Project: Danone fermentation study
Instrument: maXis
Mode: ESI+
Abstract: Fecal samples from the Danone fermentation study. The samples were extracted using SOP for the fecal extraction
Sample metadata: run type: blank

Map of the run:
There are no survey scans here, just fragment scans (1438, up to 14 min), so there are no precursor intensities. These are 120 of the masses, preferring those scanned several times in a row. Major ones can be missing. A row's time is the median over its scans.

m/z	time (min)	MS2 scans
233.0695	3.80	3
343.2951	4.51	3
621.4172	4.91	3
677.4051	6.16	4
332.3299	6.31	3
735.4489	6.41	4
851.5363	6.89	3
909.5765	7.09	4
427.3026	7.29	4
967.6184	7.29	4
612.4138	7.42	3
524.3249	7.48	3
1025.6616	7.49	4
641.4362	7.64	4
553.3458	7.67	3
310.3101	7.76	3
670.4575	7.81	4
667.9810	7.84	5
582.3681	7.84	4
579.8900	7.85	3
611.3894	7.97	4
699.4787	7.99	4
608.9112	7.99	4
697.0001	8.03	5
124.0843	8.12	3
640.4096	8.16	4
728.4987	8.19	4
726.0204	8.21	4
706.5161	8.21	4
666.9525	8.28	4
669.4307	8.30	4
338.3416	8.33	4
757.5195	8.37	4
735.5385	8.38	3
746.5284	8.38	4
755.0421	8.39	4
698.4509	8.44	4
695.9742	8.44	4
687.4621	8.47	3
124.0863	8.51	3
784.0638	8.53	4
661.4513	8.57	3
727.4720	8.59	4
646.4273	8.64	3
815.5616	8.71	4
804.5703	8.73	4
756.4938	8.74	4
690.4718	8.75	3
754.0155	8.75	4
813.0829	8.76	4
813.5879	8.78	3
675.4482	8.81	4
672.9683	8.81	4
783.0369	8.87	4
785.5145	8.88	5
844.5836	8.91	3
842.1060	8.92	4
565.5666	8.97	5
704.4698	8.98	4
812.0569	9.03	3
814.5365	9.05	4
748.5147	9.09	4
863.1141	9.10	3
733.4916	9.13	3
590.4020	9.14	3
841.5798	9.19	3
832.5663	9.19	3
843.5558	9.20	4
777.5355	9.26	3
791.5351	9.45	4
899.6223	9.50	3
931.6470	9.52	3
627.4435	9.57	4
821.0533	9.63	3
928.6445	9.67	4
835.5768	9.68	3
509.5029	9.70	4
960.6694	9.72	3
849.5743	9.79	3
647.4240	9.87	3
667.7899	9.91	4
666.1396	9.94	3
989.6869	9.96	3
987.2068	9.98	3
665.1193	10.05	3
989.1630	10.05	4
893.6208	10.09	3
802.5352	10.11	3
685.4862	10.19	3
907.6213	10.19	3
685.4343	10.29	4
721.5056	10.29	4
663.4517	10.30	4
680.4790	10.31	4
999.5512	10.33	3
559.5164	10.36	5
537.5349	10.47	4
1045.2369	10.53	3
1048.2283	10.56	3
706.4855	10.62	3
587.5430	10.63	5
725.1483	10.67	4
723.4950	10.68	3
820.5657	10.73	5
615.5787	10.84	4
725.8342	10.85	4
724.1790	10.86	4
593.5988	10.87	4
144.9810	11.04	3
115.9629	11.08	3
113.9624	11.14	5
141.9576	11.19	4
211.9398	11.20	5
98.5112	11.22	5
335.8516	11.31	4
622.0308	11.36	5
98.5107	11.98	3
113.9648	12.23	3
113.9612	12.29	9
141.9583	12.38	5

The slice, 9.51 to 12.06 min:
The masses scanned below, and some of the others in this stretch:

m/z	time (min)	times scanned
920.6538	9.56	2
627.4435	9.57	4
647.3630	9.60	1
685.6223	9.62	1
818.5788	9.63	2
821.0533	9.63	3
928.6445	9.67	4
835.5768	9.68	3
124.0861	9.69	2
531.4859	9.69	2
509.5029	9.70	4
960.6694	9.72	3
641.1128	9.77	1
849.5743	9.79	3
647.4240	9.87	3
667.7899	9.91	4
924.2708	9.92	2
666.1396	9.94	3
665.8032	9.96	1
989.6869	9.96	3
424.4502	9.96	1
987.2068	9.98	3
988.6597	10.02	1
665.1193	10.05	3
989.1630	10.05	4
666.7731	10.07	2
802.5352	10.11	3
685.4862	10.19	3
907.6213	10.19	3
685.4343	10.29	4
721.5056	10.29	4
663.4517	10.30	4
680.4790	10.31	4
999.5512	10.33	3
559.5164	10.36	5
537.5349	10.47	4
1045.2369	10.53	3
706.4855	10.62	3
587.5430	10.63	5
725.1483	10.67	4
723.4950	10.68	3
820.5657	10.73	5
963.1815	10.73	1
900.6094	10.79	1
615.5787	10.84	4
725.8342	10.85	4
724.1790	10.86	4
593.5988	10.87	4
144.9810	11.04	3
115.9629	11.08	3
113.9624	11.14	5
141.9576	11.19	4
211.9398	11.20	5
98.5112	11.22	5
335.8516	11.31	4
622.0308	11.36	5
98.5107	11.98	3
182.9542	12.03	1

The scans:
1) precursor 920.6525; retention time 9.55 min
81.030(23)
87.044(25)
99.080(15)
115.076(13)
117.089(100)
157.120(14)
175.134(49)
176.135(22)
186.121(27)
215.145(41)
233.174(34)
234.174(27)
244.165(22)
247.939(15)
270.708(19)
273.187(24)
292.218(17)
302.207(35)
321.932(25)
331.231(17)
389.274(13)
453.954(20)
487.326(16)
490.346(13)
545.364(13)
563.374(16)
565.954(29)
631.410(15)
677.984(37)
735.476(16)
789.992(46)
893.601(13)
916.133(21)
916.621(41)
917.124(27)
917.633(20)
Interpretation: By mass alone: 115.076 C6H11O2+, 99.080 C6H11O+, 87.044 C4H7O2+.

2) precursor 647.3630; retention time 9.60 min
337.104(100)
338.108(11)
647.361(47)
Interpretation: No confident match or formula.

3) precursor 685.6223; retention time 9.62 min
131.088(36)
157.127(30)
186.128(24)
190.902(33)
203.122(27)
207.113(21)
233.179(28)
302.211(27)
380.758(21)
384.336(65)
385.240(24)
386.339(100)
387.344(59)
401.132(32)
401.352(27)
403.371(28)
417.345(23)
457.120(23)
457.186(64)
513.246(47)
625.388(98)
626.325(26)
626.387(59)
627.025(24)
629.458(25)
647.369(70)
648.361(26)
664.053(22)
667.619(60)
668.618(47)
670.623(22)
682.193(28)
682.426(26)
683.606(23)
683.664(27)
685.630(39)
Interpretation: Ion formula probably C44H81N2O3+. A better scan would help confirm this.

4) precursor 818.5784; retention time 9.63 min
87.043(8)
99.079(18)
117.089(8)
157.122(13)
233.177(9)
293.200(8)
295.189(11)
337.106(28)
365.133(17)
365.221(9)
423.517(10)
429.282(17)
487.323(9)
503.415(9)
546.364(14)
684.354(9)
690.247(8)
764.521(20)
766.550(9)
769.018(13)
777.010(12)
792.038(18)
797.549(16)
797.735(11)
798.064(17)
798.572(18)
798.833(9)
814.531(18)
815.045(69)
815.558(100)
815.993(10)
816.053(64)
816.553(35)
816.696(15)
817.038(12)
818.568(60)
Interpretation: Neutral losses: HF to 798.572. By mass alone: 87.043 C4H7O2+.

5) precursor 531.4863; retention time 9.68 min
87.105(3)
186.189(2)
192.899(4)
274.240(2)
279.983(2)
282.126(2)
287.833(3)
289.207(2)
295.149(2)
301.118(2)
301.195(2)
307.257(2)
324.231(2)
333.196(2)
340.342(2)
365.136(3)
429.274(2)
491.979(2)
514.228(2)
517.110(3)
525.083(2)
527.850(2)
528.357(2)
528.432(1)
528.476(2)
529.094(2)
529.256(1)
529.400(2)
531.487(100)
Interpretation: The ion is C32H64N2NaO2+. Another ion of the same compound would help confirm this.

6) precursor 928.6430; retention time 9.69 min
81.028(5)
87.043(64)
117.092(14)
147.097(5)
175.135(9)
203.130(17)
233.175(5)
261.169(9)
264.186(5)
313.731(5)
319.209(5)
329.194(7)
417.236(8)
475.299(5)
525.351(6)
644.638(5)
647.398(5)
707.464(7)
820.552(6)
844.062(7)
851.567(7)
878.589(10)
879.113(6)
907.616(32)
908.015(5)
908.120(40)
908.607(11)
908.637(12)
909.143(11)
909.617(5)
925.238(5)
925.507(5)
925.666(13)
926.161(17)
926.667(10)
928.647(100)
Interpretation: Neutral losses: HF to 908.637. By mass alone: 87.043 C4H7O2+.

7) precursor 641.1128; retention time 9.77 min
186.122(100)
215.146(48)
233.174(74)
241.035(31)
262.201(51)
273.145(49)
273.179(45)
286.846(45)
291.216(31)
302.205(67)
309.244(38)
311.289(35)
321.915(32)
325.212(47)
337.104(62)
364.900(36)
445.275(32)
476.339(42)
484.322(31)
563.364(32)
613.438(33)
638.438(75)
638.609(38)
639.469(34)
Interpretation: Ion formula probably C30H25O16+. A better scan would help confirm this. Much of the strong signal is not assigned to this ion.

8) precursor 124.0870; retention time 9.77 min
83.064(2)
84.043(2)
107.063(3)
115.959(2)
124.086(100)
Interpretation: The ion is C6H10N3+.

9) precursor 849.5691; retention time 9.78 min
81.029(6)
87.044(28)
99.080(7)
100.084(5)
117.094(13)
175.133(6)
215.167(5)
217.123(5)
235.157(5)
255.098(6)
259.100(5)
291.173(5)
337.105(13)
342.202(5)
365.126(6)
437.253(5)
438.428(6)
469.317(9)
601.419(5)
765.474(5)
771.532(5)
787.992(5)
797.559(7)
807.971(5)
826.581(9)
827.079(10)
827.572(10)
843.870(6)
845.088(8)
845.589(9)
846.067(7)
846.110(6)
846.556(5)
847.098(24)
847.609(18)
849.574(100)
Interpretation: By mass alone: 99.080 C6H11O+, 87.044 C4H7O2+.

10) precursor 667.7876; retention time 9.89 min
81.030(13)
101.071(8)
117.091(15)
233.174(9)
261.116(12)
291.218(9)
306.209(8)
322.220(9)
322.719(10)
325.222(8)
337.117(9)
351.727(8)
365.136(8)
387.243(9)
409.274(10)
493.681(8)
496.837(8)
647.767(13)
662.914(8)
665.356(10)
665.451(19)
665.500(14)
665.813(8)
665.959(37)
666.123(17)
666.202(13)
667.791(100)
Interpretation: Reads as inorganic or metal-containing ion. A better scan would help confirm this. Confidence 0.69.

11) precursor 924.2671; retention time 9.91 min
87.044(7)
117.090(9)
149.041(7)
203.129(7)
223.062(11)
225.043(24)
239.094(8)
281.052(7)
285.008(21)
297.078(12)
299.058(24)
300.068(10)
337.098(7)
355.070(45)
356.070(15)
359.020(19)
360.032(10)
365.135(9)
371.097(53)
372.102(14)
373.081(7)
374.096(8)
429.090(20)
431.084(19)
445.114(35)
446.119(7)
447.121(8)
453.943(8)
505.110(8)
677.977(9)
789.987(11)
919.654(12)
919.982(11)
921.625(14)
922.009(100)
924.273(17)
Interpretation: Reads as siloxane background ion. A better scan would help confirm this. Confidence 0.93.

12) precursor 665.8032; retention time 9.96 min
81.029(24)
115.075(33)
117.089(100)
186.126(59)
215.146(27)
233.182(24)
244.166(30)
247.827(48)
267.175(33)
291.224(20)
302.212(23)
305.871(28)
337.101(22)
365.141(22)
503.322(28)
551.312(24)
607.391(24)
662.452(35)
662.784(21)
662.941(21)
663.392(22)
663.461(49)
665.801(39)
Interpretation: Reads as inorganic or metal-containing ion. A better scan would help confirm this. Confidence 0.77.

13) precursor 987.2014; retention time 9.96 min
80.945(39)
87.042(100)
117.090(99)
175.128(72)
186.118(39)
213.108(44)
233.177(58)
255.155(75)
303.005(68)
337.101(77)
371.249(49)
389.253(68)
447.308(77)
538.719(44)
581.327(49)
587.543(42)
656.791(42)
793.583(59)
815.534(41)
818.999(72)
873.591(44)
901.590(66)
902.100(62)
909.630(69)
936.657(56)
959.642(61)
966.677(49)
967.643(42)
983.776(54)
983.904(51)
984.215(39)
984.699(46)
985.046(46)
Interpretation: Ion formula probably C42H44NaO26+. Much of the strong signal is not assigned to this ion.

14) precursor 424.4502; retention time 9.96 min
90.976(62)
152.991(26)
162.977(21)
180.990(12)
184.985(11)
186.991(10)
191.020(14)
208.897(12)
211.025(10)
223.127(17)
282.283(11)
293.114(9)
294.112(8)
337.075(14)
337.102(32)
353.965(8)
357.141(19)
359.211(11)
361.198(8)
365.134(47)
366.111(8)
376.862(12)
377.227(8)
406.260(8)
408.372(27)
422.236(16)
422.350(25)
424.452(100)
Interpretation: Ion formula probably C28H58NO+. A better scan would help confirm this. Much of the strong signal is not assigned to this ion.

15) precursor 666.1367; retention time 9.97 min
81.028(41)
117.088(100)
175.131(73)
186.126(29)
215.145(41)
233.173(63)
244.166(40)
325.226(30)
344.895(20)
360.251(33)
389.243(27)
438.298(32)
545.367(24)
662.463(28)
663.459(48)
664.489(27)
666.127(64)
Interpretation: Reads as inorganic or metal-containing ion. A better scan would help confirm this. Confidence 0.73.

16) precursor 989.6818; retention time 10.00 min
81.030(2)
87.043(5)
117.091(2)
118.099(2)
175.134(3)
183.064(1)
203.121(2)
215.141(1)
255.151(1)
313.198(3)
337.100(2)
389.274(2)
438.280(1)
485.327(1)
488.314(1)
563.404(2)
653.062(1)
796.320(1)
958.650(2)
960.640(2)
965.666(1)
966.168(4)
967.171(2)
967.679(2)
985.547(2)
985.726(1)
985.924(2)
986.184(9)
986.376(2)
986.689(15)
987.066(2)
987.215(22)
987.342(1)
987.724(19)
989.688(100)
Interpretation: By mass alone: 117.091 C6H13O2+, 87.043 C4H7O2+.

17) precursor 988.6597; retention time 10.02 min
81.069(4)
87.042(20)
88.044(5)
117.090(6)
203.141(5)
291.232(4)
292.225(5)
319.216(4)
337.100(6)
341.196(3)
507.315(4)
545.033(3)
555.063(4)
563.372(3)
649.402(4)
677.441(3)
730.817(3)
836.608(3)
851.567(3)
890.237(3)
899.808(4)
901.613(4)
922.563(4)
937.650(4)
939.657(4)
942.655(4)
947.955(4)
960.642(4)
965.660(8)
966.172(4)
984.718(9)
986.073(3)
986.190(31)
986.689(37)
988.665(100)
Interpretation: Neutral losses: CH2O2 to 942.655. By mass alone: 81.069 C6H9+.

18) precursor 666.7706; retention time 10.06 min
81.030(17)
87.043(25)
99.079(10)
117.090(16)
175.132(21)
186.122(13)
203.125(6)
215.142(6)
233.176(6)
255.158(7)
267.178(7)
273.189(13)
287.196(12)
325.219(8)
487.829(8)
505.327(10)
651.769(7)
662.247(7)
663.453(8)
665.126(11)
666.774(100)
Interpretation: Reads as inorganic or metal-containing ion. A better scan would help confirm this. Confidence 0.70.

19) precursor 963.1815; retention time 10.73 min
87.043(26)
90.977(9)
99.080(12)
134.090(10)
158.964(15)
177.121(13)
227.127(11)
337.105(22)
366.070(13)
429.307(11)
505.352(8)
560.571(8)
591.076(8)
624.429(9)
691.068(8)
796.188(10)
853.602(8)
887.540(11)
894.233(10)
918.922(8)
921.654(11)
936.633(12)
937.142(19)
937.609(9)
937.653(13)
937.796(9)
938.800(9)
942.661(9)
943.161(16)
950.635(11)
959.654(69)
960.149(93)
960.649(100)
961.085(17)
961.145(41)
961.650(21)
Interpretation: By mass alone: 99.080 C6H11O+, 87.043 C4H7O2+.

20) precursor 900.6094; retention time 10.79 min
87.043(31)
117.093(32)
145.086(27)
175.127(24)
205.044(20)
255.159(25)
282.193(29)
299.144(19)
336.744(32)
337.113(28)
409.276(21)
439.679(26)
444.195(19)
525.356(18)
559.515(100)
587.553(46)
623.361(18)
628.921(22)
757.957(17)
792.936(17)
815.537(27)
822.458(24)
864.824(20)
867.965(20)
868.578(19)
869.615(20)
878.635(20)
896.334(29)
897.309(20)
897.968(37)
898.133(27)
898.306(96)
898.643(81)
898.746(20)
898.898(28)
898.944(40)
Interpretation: By mass alone: 145.086 C7H13O3+, 87.043 C4H7O2+.

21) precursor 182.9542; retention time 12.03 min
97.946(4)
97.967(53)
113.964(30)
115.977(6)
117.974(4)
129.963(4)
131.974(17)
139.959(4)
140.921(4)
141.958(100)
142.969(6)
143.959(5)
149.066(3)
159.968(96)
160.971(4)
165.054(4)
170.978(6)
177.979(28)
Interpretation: Reads as inorganic or metal-containing ion. Confidence 0.80.

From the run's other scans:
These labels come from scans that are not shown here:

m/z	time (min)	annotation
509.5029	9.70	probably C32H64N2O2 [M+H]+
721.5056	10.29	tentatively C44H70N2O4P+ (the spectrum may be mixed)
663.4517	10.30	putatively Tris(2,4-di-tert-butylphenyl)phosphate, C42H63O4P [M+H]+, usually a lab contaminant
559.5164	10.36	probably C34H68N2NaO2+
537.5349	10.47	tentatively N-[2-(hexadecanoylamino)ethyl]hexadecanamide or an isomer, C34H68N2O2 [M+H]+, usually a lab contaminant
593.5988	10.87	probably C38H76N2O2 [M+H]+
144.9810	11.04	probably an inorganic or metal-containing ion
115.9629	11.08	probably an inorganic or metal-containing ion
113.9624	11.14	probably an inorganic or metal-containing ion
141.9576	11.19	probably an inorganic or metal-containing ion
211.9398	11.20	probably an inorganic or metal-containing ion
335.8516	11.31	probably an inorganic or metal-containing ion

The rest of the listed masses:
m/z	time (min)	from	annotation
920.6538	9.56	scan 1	unknown
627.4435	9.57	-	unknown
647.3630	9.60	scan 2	unknown
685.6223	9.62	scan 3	tentatively C44H81N2O3+
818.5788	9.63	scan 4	unknown
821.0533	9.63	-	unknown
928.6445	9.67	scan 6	unknown
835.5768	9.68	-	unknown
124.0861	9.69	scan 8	probably C6H10N3+
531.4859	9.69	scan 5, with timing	probably [M+Na]+ of the molecule that gives 509.5029 (C32H64N2O2)
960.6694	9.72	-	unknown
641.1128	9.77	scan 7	tentatively C30H25O16+ (the spectrum may be mixed)
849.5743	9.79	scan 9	unknown
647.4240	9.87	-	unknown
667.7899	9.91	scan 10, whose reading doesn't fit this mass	unknown
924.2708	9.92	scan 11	probably a siloxane background ion
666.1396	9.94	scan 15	probably an inorganic or metal-containing ion
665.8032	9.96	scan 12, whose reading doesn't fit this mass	unknown
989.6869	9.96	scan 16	unknown
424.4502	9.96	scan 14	tentatively C28H58NO+ (the spectrum may be mixed)
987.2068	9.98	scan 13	tentatively C42H44NaO26+ (the spectrum may be mixed)
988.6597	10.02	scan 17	unknown
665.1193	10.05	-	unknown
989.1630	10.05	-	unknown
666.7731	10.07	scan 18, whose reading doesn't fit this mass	unknown
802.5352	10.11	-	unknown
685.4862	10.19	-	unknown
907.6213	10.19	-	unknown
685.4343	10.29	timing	probably [M+Na]+ of the molecule that gives 663.4517 (putatively Tris(2,4-di-tert-butylphenyl)phosphate), usually a lab contaminant
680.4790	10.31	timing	probably [M+NH4]+ of the molecule that gives 663.4517 (putatively Tris(2,4-di-tert-butylphenyl)phosphate), usually a lab contaminant
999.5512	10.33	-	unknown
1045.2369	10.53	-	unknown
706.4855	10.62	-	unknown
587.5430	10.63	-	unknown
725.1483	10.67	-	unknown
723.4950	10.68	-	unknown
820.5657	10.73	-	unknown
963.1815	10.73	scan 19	unknown
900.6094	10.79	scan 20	unknown
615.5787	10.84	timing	probably [M+Na]+ of the molecule that gives 593.5988 (C38H76N2O2)
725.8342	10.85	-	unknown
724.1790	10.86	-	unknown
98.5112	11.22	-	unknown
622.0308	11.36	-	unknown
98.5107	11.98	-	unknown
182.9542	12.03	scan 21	probably an inorganic or metal-containing ion

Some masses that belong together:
- At 9.70 min, 2 masses probably come from one molecule, C32H64N2O2: 509.5029 [M+H]+ and 531.4859 [M+Na]+.
- At 10.30 min, 3 masses probably come from one molecule, putatively Tris(2,4-di-tert-butylphenyl)phosphate (C42H63O4P), usually a lab contaminant: 663.4517 [M+H]+, 685.4343 [M+Na]+ and 680.4790 [M+NH4]+.
- At 10.87 min, 2 masses probably come from one molecule, C38H76N2O2: 593.5988 [M+H]+ and 615.5787 [M+Na]+.